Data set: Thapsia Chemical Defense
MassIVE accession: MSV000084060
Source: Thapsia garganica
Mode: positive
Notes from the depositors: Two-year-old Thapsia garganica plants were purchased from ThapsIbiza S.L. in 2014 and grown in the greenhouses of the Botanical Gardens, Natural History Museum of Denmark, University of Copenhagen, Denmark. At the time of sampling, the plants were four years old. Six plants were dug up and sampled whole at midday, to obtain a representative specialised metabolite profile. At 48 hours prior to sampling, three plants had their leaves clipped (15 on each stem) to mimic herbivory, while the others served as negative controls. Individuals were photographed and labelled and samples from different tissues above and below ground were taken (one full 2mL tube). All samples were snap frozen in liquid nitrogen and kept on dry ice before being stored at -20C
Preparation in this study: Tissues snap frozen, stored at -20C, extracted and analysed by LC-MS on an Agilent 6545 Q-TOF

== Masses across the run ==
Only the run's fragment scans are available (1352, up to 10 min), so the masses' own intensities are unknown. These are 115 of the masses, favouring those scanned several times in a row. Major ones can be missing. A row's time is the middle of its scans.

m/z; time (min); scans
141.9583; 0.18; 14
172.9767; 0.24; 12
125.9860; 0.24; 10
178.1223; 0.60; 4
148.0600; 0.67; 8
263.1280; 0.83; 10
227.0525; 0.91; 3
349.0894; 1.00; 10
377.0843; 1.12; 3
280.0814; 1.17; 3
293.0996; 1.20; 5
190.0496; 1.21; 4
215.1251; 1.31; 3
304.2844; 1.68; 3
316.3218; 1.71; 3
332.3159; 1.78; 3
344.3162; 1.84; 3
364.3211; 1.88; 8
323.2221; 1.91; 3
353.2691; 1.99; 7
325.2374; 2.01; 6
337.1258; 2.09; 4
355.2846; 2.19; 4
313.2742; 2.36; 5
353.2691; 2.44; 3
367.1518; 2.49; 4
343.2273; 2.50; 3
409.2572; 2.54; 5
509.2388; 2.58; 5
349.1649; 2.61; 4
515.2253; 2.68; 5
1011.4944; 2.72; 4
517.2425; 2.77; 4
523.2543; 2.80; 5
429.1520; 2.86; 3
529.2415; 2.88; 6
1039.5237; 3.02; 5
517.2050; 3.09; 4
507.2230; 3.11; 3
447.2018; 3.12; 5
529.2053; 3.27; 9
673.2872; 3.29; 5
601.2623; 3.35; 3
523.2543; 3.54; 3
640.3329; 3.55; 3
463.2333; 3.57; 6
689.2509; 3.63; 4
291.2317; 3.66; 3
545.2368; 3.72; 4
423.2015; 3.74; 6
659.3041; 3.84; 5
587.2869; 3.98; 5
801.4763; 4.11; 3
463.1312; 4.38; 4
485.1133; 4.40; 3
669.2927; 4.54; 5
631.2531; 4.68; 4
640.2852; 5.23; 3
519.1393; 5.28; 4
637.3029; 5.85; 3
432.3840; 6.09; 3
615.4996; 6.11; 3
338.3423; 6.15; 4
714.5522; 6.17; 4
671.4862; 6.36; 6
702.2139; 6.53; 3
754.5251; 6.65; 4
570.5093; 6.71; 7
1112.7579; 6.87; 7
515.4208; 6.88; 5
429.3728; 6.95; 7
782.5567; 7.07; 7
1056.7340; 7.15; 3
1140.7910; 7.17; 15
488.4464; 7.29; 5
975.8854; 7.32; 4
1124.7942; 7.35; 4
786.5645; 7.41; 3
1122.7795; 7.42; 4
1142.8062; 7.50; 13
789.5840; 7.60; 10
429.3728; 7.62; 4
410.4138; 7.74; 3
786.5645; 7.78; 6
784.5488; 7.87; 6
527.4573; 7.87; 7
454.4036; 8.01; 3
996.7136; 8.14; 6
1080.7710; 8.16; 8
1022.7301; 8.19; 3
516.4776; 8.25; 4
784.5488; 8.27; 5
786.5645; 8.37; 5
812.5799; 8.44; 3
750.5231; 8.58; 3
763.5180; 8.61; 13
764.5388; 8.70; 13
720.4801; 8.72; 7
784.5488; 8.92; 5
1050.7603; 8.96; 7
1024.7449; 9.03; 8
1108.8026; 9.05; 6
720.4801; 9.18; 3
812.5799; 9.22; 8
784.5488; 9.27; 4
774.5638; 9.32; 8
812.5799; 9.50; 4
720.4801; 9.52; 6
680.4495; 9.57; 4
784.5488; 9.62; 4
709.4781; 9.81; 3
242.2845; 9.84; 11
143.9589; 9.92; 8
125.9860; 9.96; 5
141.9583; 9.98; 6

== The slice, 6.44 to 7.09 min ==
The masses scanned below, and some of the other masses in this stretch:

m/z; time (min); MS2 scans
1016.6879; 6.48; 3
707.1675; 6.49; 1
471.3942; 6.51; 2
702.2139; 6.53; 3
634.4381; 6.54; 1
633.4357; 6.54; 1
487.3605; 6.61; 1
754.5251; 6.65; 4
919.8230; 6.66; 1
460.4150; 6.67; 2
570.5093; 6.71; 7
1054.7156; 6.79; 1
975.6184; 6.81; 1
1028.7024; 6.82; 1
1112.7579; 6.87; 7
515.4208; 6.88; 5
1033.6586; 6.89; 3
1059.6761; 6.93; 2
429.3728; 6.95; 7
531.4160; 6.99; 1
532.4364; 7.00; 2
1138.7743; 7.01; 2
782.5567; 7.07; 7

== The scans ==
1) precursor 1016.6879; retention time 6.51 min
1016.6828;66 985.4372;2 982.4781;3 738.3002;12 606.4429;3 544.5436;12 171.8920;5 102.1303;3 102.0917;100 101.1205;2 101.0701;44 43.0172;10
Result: Low-mass fragments fit 102.0917 C5H12NO+, 101.0701 C4H9N2O+, 43.0172 C2H3O+.

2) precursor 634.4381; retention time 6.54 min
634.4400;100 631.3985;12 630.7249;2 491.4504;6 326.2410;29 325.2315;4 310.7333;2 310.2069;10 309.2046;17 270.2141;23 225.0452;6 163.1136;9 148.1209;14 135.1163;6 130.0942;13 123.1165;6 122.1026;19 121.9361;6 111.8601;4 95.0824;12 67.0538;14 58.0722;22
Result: Low-mass fragments fit 135.1163 C10H15+, 123.1165 C9H15+, 67.0538 C5H7+.

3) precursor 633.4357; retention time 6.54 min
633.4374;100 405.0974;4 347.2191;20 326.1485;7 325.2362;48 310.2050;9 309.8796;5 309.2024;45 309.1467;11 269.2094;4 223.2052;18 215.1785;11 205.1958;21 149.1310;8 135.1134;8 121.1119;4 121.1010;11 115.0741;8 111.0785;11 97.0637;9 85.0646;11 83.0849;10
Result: Low-mass fragments fit 121.1010 C9H13+, 83.0849 C6H11+.

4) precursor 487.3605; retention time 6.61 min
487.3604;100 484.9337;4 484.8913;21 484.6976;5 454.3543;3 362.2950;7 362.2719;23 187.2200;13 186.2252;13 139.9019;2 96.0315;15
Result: Ion formula probably C25H52NaO7+. A better scan would help confirm this.

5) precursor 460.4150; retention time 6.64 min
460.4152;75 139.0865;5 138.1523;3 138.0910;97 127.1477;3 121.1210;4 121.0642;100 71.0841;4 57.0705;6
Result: The ion is C30H54NO2+. (p = 1.00). Class: Phenols.
Fragment ions:
460.4152: C30H54NO2+ (precursor)
138.0910: C8H12NO+
121.0642: C8H9O+
57.0705: C4H9+

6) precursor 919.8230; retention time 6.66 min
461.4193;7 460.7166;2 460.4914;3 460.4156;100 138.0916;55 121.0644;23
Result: Ion formula probably C60H107N2O4+. (p = 0.87). Class: Phenols.
Fragment ions:
460.4156: C30H54NO2+
138.0916: C8H12NO+
121.0644: C8H9O+

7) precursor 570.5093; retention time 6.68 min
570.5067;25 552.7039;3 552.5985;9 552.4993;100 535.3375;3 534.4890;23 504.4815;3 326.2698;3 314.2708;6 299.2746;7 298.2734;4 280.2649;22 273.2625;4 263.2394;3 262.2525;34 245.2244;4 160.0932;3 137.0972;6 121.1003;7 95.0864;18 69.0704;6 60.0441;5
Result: Likely formula C34H67NO5 ([M+H]+, ion C34H68NO5+). (p = 0.95).
Fragment ions:
570.5067: C34H68NO5+ (precursor)
552.4993: C34H66NO4+
534.4890: C34H64NO3+
262.2525: C18H32N+
121.1003: C9H13+
69.0704: C5H9+
60.0441: C2H6NO+

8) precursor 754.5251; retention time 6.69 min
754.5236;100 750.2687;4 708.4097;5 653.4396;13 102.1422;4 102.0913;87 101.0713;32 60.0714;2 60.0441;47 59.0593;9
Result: Low-mass fragments fit 101.0713 C4H9N2O+, 60.0441 C2H6NO+, 59.0593 C2H7N2+.

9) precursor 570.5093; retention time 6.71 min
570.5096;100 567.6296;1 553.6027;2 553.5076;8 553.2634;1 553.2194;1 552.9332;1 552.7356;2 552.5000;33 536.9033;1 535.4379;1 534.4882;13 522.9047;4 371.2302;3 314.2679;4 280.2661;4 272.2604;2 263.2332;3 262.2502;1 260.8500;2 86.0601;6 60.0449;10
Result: Tentatively the lipid Cer 34:1;O4 (C34H67NO5, [M+H]+). (p = 0.62).
Fragment ions:
570.5096: C34H68NO5+ (precursor)
552.5000: C34H66NO4+
534.4882: C34H64NO3+
314.2679: C18H36NO3+
262.2502: C18H32N+
86.0601: C4H8NO+
60.0449: C2H6NO+

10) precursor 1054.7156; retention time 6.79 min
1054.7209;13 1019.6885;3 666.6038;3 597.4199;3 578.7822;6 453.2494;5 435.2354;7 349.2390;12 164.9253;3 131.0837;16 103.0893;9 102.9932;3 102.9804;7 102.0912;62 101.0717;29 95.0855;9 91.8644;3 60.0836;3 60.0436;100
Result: Low-mass fragments fit 101.0717 C4H9N2O+, 95.0855 C7H11+, 60.0436 C2H6NO+.

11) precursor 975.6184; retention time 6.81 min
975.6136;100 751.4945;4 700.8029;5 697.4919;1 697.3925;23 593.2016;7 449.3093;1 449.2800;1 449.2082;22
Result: [M+NH4]+ of C53H83NO14; probably 001, RAD, COC1CC2CCC(C)C(O)(O2)C(=O)C(=O)N2CCCCC2C(=O)OC(C(C)CC2CCC(OCCO)C(OC)C2)CC(=O)C(C)C=C(C)C(O)C(OC)C(=O)C(C)CC(C)C=CC=CC=C1C or a near isomer. A better scan would help confirm this. (p = 0.71).
Candidates for C53H83NO14 [M+NH4]+, with the chance of each:
001, RAD, COC1CC2CCC(C)C(O)(O2)C(=O)C(=O)N2CCCCC2C(=O)OC(C(C)CC2CCC(OCCO)C(OC)C2)CC(=O)C(C)C=C(C)C(O)C(OC)C(=O)C(C)CC(C)C=CC=CC=C1C: 31%
something else: 69%

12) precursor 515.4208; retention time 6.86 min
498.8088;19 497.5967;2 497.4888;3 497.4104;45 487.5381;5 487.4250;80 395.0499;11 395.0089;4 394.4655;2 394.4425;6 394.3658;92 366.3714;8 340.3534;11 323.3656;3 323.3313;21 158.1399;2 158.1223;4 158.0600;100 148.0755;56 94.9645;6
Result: Likely formula C32H54N2O3 ([M+H]+, ion C32H55N2O3+). (p = 0.95).
Fragment ions:
497.4104: C32H53N2O2+
487.4250: C31H55N2O2+
394.3658: C25H48NO2+
366.3714: C24H48NO+
323.3313: C22H43O+
158.0600: C10H8NO+
148.0755: C9H10NO+
Candidates for C32H54N2O3 [M+H]+, with the chance of each:
CCCCCCCCCCCCCCCCCCCCCC(=O)NCCc1c[nH]c2ccc(O)c(O)c12 (in silico): 15%
CCCCCCCCCCCCCCCCCCCCCC(=O)NCCc1c[nH]c2cc(O)c(O)cc12 (in silico): 5%
something else: 80%

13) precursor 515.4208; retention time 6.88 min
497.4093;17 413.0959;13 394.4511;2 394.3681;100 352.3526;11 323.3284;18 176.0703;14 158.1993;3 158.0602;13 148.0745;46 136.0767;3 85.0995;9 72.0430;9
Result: Likely formula C32H54N2O3 ([M+H]+, ion C32H55N2O3+). (p = 0.95).
Fragment ions:
497.4093: C32H53N2O2+
394.3681: C25H48NO2+
323.3284: C22H43O+
176.0703: C10H10NO2+
158.0602: C10H8NO+
148.0745: C9H10NO+
72.0430: C3H6NO+

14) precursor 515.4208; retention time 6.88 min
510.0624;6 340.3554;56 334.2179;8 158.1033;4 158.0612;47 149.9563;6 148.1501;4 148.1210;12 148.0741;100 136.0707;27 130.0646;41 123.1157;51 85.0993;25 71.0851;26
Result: Likely formula C32H54N2O3 ([M+H]+, ion C32H55N2O3+). (p = 0.92).
Fragment ions:
340.3554: C22H46NO+
148.0741: C9H10NO+
130.0646: C9H8N+
123.1157: C9H15+
71.0851: C5H11+

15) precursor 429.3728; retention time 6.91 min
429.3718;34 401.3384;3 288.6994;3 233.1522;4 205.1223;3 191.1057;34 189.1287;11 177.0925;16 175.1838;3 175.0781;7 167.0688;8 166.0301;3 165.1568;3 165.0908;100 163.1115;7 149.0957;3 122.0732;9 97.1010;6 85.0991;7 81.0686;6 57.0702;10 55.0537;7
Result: The ion is C29H49O2+. (p = 0.93).
Fragment ions:
429.3718: C29H49O2+ (precursor)
191.1057: C12H15O2+
165.0908: C10H13O2+
163.1115: C11H15O+
97.1010: C7H13+
81.0686: C6H9+
57.0702: C4H9+
55.0537: C4H7+

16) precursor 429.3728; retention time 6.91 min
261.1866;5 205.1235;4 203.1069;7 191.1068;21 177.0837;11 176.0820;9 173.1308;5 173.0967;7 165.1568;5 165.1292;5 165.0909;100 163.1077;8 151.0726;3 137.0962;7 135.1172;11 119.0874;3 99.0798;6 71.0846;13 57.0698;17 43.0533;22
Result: Likely formula C29H48O2 ([M+H]+, ion C29H49O2+). (p = 0.84).
Fragment ions:
203.1069: C13H15O2+
191.1068: C12H15O2+
173.1308: C13H17+
173.0967: C12H13O+
165.0909: C10H13O2+
137.0962: C9H13O+
135.1172: C10H15+
99.0798: C6H11O+
71.0846: C5H11+
57.0698: C4H9+
43.0533: C3H7+

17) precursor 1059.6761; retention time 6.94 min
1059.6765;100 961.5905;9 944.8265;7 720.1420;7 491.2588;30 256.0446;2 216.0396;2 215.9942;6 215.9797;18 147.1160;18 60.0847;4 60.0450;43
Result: Low-mass fragments fit 147.1160 C11H15+, 60.0450 C2H6NO+.

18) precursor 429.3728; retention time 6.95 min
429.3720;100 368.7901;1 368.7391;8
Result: Ion formula probably C29H49O2+. A better scan would help confirm this.

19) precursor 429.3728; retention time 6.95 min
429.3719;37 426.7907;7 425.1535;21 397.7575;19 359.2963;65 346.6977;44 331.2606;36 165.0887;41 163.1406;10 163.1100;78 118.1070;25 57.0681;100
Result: Ion formula probably C29H49O2+. A better scan would help confirm this.

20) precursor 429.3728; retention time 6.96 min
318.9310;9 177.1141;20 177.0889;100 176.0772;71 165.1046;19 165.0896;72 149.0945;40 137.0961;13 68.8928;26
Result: Ion formula probably C29H49O2+. Much of the strong signal is not assigned to this ion.

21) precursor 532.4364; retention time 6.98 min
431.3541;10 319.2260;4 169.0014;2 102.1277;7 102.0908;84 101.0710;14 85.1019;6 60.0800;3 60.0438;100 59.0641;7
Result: Tentative formulas, best first: C33H58NO4+ 0.75. Under C33H58NO4+: assigned product ions: 319.2260 C20H31O3+, 102.1277 C6H16N+, 102.0908 C5H12NO+, 85.1019 C6H13+, 60.0438 C2H6NO+.

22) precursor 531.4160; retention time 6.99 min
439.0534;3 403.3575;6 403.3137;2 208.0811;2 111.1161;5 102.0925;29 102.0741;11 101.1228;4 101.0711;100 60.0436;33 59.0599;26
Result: Tentative formulas, best first: C32H55N2O4+ 0.53. Under C32H55N2O4+: fragment formulas: 403.3575 C27H47O2+, 111.1161 C8H15+, 101.0711 C4H9N2O+, 60.0436 C2H6NO+, 59.0599 C2H7N2+.

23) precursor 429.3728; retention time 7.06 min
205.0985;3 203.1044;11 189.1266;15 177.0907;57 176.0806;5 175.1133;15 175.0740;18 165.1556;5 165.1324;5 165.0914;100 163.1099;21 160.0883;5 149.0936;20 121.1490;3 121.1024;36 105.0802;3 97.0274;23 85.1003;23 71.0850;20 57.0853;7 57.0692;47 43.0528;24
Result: Likely formula C29H48O2 ([M+H]+, ion C29H49O2+). (p = 0.70).
Fragment ions:
203.1044: C13H15O2+
189.1266: C13H17O+
177.0907: C11H13O2+
175.0740: C11H11O2+
165.0914: C10H13O2+
163.1099: C11H15O+
97.0274: C5H5O2+
85.1003: C6H13+
71.0850: C5H11+
57.0692: C4H9+
Candidates for C29H48O2 [M+H]+, with the chance of each:
Cc1c(C)c2c(c(C)c1O)C=CC(C)(CCCC(C)CCCC(C)CCCC(C)C)O2: 43%
something else: 57%

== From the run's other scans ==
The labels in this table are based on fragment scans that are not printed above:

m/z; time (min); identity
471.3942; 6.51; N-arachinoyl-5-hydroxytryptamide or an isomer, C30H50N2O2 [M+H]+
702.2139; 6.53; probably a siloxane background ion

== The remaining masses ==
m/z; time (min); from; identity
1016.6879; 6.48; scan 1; no label
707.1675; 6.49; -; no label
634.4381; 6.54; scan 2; no label
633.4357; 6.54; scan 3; no label
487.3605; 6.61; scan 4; tentatively C25H52NaO7+
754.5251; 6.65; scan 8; no label
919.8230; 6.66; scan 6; tentatively C60H107N2O4+
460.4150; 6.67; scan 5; C30H54NO2+
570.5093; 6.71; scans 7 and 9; tentatively Cer 34:1;O4, C34H67NO5 [M+H]+
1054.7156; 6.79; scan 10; no label
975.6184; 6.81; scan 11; likely 001, RAD or an isomer, C53H83NO14 [M+NH4]+
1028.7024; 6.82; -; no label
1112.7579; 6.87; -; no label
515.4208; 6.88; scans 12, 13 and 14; probably C32H54N2O3 [M+H]+
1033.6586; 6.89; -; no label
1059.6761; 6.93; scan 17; no label
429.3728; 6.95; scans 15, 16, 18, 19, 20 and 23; probably C29H48O2 [M+H]+
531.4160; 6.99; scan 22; no label
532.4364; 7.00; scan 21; no label
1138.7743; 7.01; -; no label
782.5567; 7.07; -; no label